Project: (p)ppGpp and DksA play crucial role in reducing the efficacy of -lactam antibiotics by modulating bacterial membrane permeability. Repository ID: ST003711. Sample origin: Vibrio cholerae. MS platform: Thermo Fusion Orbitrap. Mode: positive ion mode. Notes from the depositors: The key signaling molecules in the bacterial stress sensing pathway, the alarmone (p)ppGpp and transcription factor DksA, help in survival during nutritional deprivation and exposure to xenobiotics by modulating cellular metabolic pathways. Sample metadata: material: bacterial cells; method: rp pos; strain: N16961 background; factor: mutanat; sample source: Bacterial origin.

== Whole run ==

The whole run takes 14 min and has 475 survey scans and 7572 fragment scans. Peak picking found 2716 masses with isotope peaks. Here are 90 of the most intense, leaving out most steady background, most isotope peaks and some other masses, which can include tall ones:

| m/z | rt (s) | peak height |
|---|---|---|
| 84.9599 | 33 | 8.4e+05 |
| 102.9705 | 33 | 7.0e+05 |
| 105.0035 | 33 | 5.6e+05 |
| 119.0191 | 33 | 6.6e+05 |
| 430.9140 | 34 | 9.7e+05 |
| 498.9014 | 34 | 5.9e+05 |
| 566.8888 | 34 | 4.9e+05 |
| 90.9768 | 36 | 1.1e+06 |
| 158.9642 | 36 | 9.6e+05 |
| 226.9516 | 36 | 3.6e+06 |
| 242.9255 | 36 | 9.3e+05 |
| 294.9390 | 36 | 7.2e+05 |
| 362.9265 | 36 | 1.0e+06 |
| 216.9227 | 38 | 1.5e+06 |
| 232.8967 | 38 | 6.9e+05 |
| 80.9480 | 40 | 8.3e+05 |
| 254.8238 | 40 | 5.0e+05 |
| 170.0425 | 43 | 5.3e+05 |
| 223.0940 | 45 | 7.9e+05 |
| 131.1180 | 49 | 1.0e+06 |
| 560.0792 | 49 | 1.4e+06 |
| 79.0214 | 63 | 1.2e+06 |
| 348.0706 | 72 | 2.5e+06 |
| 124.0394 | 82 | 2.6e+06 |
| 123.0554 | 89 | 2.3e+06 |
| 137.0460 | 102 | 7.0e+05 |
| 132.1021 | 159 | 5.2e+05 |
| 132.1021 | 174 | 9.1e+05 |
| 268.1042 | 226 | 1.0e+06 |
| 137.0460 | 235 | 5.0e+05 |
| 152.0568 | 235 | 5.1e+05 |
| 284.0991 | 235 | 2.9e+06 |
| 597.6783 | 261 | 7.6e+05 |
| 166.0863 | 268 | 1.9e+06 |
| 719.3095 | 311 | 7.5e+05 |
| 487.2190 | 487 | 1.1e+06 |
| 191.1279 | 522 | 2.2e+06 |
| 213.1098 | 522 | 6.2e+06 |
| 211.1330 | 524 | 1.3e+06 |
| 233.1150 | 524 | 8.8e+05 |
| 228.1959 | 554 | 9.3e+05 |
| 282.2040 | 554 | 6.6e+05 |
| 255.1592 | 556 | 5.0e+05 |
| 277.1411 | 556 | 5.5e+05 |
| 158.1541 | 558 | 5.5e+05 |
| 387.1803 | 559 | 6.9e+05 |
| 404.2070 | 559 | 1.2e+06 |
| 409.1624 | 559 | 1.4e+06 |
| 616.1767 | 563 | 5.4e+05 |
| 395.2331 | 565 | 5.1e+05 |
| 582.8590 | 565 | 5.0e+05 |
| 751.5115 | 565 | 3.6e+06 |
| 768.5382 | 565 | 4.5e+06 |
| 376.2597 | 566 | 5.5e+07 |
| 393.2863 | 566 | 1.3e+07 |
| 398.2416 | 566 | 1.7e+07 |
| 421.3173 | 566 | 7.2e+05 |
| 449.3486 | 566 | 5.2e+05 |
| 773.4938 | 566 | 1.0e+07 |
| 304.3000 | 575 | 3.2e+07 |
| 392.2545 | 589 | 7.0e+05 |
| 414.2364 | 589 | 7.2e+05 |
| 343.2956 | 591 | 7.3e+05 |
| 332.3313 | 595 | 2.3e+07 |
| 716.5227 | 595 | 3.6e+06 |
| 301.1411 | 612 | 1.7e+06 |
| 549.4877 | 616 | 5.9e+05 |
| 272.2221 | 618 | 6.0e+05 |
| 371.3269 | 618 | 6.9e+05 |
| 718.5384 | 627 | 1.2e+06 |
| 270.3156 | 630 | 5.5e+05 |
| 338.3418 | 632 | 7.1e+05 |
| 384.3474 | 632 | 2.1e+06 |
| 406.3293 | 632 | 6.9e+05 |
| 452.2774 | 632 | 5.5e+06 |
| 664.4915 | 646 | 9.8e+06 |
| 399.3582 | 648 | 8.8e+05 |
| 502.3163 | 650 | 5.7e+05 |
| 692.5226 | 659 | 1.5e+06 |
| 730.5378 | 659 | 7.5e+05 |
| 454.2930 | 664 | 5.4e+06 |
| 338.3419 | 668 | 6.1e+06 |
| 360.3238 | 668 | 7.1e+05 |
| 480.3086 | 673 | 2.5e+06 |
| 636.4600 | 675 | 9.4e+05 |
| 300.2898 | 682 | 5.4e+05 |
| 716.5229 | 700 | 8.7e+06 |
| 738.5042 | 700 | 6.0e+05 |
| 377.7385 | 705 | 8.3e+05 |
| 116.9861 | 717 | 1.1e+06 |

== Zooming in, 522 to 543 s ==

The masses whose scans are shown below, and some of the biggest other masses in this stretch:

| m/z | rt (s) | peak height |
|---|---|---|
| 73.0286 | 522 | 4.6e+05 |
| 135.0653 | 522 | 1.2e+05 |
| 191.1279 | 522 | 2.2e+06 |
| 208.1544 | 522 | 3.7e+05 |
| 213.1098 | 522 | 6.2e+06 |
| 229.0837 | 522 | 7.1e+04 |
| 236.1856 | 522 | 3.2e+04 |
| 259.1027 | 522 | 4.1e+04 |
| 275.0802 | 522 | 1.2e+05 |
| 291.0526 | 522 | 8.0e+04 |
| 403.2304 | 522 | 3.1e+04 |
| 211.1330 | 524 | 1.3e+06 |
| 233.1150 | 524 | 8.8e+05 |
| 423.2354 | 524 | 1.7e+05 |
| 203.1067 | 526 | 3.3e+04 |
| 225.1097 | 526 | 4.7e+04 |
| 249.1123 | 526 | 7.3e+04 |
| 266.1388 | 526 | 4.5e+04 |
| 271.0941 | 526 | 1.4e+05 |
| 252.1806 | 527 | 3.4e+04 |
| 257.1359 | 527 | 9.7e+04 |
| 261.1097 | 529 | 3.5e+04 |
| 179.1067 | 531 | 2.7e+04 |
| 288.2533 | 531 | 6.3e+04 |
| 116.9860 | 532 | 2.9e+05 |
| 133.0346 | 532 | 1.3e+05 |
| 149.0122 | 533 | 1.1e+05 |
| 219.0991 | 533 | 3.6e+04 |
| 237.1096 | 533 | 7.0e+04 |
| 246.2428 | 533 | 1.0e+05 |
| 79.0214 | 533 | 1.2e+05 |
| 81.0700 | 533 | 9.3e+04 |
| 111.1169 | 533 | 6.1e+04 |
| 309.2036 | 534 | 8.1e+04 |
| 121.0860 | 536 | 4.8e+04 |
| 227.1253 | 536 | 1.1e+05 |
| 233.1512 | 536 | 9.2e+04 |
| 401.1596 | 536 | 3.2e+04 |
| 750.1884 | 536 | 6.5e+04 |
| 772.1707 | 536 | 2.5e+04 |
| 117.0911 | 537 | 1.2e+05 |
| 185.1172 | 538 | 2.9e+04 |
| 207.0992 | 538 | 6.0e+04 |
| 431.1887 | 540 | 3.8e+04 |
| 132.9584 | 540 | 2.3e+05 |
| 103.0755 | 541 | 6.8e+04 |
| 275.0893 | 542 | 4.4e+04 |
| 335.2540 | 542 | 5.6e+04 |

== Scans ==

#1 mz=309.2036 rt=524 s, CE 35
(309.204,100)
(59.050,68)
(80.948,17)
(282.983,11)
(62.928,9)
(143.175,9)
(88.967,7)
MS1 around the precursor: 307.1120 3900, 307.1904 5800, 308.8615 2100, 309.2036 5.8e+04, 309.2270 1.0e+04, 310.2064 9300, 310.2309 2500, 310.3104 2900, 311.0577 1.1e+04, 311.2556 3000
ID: Likely 2,2,4-Trimethyl-1,3-pentadienol diisobutyrate, CC(C)C(=O)OCC(C)(C)C(OC(=O)C(C)C)C(C)C (C16H30O4, [M+Na]+). Likely class: Carboxylic acids and derivatives. This ion alone may not settle the call.
Annotated peaks: m/z 59.050 C3H7O+ | m/z 309.204 C16H30NaO4+ (precursor)

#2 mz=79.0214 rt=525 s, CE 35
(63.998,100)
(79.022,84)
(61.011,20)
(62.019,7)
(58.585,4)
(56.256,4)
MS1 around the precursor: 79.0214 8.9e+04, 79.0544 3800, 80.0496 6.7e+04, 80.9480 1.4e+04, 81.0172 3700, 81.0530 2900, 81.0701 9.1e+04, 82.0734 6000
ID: Likely Dimethyl sulfoxide, C[S+](C)[O-] (C2H6OS, [M+H]+). This scan alone may not settle the call.
Structure candidates for C2H6OS [M+H]+, most likely first: Dimethyl sulfoxide, C[S+](C)[O-] 0.84 | something else 0.16
Annotated peaks: m/z 61.011 C2H5S+ (loss of H2O) | m/z 79.022 C2H7OS+ (precursor)

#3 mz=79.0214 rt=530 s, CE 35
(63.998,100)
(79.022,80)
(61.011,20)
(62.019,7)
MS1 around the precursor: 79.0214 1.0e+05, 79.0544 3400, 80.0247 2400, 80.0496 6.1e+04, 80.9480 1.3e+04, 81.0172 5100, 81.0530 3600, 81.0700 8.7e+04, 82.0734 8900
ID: C2H6OS, seen as [M+H]+; assigned to Dimethyl sulfoxide, C[S+](C)[O-].
Structure candidates for C2H6OS [M+H]+, most likely first: Dimethyl sulfoxide, C[S+](C)[O-] 0.90 | something else 0.10
Annotated peaks: m/z 61.011 C2H5S+ (loss of H2O) | m/z 79.022 C2H7OS+ (precursor)

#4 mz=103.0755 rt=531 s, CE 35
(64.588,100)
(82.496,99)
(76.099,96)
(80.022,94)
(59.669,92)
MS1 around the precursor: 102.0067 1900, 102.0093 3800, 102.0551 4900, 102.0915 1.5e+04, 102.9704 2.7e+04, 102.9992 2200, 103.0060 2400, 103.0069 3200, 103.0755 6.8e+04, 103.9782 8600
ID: Ion formula probably C5H11O2+. This scan alone may not settle the call. Some main peaks are unassigned, so the spectrum may be mixed.

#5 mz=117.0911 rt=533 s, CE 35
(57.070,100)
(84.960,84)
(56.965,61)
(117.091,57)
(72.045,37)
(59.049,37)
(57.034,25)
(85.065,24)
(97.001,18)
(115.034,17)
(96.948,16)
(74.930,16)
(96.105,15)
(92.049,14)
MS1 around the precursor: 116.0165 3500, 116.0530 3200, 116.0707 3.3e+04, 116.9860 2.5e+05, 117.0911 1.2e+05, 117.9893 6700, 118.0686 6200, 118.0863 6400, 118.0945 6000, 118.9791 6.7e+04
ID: Ion C6H13O2+, likely [M+H]+ of C6H12O2; structure open. Some main peaks are unassigned, so the spectrum may be mixed. The spectrum may be mixed.

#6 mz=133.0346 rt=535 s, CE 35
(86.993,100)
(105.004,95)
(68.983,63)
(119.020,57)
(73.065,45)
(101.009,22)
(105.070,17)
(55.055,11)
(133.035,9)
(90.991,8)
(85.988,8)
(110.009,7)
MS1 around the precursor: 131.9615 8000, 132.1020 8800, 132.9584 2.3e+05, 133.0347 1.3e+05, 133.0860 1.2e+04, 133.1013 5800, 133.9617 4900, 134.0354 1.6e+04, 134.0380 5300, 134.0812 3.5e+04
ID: Reads as magnesium adduct ion (MgC3H9O4+). The spectrum may be mixed.

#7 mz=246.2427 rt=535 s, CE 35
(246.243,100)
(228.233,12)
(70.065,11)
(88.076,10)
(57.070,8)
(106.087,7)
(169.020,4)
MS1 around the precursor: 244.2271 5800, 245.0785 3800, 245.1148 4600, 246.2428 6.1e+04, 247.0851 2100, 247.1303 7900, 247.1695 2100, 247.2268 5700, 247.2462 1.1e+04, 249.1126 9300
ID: Ion formula C14H32NO2+; adduct and structure open.
Annotated peaks: m/z 57.070 C4H9+ (loss of C10H23NO2) | m/z 228.233 C14H30NO+ (loss of H2O) | m/z 246.243 C14H32NO2+ (precursor)

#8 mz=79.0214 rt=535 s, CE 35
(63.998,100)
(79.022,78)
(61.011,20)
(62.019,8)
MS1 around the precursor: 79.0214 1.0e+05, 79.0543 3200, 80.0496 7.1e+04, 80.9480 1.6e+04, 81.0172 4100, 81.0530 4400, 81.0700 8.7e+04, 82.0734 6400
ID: Likely Dimethyl sulfoxide, C[S+](C)[O-] (C2H6OS, [M+H]+). This scan alone may not settle the call.
Structure candidates for C2H6OS [M+H]+, most likely first: Dimethyl sulfoxide, C[S+](C)[O-] 0.84 | something else 0.16
Annotated peaks: m/z 61.011 C2H5S+ (loss of H2O) | m/z 79.022 C2H7OS+ (precursor)

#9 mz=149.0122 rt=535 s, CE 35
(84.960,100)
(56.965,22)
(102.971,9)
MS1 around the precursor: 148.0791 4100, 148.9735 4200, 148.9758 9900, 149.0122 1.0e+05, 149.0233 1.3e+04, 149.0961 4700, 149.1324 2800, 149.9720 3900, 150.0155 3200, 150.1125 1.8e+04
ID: Reads as calcium adduct ion (CaC3H9O4+).

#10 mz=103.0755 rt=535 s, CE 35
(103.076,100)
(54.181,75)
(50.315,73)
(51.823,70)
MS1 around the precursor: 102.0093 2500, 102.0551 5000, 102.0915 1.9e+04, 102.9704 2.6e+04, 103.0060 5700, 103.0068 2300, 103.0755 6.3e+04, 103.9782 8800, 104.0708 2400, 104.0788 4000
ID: Ion formula probably C5H11O2+. This scan alone may not settle the call. Some main peaks are unassigned, so the spectrum may be mixed.

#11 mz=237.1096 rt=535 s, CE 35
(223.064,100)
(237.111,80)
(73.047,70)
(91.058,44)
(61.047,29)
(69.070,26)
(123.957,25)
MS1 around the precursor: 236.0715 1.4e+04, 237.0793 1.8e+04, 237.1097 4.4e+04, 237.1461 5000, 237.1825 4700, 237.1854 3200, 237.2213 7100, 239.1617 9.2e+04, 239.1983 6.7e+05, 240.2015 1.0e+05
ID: Reads as siloxane background ion.

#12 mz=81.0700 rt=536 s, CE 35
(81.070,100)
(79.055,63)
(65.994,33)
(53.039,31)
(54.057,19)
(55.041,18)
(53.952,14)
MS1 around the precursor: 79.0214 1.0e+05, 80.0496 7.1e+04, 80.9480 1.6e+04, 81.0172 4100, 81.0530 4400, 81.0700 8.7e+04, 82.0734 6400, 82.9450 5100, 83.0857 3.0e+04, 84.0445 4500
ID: Ion formula C6H9+; adduct and structure open. This scan alone may not settle the call.

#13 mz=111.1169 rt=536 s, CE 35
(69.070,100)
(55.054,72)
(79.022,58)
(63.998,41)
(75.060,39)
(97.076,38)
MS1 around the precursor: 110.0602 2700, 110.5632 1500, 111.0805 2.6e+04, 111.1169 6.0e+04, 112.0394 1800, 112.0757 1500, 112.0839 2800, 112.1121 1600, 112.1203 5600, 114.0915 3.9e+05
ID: Ion formula C8H15+; adduct and structure open.

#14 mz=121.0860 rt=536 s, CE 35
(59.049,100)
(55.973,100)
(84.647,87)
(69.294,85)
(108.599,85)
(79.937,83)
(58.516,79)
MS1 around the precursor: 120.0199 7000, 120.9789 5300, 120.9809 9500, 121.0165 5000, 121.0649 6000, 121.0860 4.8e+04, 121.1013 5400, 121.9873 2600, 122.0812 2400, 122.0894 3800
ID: Ion C5H13O3+, likely [M+H]+ of C5H12O3; structure open. Some main peaks are unassigned, so the spectrum may be mixed.

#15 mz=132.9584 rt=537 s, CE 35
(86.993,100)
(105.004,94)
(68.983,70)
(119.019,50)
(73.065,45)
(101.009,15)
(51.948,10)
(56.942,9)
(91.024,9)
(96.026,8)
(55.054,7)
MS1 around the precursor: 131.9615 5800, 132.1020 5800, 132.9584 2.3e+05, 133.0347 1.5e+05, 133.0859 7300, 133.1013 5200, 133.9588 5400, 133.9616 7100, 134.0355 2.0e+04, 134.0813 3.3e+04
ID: No confident formula. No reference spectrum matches.

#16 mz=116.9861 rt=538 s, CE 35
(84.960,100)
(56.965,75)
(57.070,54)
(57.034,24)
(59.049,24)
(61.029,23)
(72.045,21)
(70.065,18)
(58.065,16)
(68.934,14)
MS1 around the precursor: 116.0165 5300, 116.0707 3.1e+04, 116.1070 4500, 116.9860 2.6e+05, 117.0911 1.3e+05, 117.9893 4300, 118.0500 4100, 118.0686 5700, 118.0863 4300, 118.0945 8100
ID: Reads as inorganic or metal-containing ion. This scan alone may not settle the call.

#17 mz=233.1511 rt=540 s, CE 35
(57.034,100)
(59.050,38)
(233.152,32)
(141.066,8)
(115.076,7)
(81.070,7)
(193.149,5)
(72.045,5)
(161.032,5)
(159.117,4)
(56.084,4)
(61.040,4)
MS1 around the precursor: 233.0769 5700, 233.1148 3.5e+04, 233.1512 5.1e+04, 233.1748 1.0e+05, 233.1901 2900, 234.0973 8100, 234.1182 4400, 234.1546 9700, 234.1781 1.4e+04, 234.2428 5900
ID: Ion C13H22NaO2+, likely [M+Na]+ of C13H22O2; structure open. This ion alone may not settle the call. The spectrum may be mixed.
Annotated peaks: m/z 57.034 C3H5O+ (loss of C10H17NaO) | m/z 59.050 C3H7O+ (loss of C10H15NaO) | m/z 81.070 C6H9+ (loss of C7H13NaO2) | m/z 115.076 C6H11O2+ (loss of C7H11Na) | m/z 159.117 C12H15+ | m/z 233.152 C13H22NaO2+ (precursor)

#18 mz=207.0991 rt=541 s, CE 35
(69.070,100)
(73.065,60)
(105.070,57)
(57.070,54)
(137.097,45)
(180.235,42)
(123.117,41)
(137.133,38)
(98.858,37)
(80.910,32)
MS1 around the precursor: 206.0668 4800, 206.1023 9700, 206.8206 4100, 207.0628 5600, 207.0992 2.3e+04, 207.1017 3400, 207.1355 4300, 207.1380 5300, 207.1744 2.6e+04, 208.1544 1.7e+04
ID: Ion formula C10H16NaO3+; adduct and structure open. This ion alone may not settle the call.
Annotated peaks: m/z 57.070 C4H9+ (loss of C6H7NaO3) | m/z 69.070 C5H9+ (loss of C5H7NaO3) | m/z 73.065 C4H9O+ (loss of C6H7NaO2) | m/z 105.070 C8H9+ | m/z 123.117 C9H15+ (loss of CHNaO3) | m/z 137.097 C9H13O+ (loss of CH3NaO2)

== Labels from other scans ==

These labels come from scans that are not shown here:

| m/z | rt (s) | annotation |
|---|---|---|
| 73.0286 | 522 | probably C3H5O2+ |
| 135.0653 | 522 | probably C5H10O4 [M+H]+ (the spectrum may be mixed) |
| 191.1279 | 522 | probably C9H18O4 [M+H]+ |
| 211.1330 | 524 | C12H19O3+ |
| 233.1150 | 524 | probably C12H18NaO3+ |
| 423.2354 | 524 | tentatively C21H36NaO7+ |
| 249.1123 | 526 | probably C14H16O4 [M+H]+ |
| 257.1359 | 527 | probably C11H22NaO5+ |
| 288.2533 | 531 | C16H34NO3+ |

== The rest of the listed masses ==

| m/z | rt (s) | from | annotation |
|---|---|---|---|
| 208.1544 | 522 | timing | probably [M+NH4]+ of the molecule that gives 191.1279 (C9H18O4) |
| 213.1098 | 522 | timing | probably [M+Na]+ of the molecule that gives 191.1279 (C9H18O4) |
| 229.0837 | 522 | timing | probably [M+K]+ of the molecule that gives 191.1279 (C9H18O4) |
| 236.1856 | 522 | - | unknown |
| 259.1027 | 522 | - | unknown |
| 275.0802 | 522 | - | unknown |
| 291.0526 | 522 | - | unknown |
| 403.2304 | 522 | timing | probably [2M+Na]+ of the molecule that gives 191.1279 (C9H18O4) |
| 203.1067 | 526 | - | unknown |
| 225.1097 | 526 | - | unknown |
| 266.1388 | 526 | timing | probably [M+NH4]+ of the molecule that gives 249.1123 (C14H16O4) |
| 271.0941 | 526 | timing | probably [M+Na]+ of the molecule that gives 249.1123 (C14H16O4) |
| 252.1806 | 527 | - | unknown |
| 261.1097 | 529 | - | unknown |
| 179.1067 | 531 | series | likely a PEG-type polymer or detergent, in a series with steps of C2H4O |
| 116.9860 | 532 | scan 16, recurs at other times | probably an inorganic or metal-containing ion (perhaps background, or a peak's tail) |
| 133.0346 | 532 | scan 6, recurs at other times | probably a magnesium adduct ion (perhaps background, or a peak's tail) |
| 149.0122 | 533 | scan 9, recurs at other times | probably a calcium adduct ion (perhaps background, or a peak's tail) |
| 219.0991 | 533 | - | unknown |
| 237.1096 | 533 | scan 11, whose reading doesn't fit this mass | unknown |
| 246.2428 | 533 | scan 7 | C14H32NO2+ |
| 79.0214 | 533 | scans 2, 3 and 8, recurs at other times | likely Dimethyl sulfoxide, C2H6OS [M+H]+, usually a lab contaminant (perhaps background, or a peak's tail) |
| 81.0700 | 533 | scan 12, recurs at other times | probably C6H9+ (perhaps background, or a peak's tail) |
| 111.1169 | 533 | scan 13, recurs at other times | probably C8H15+ (perhaps background, or a peak's tail) |
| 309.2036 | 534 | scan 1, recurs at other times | likely 2,2,4-Trimethyl-1,3-pentadienol diisobutyrate, C16H30O4 [M+Na]+, usually a lab contaminant (perhaps background, or a peak's tail) |
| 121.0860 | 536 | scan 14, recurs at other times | probably C5H12O3 [M+H]+ (the spectrum may be mixed) (perhaps background, or a peak's tail) |
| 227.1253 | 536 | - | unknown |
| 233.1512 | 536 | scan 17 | probably C13H22O2 [M+Na]+ (the spectrum may be mixed) |
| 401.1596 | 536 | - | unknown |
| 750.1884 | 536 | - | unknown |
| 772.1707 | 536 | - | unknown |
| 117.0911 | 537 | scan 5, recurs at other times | probably C6H12O2 [M+H]+ (the spectrum may be mixed) (perhaps background, or a peak's tail) |
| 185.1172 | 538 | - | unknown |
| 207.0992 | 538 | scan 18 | probably C10H16NaO3+ |
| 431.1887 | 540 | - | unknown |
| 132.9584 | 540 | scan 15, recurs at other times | unknown (perhaps background, or a peak's tail) |
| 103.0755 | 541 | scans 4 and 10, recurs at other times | tentatively C5H11O2+ (the spectrum may be mixed) (perhaps background, or a peak's tail) |
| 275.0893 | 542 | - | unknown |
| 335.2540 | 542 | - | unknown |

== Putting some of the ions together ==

- At 522 s, 5 masses probably come from one molecule, C9H18O4: 191.1279 [M+H]+, 213.1098 [M+Na]+, 208.1544 [M+NH4]+, 229.0837 [M+K]+ and 403.2304 [2M+Na]+.
- At 526 s, 3 masses probably come from one molecule, C14H16O4: 249.1123 [M+H]+, 271.0941 [M+Na]+ and 266.1388 [M+NH4]+.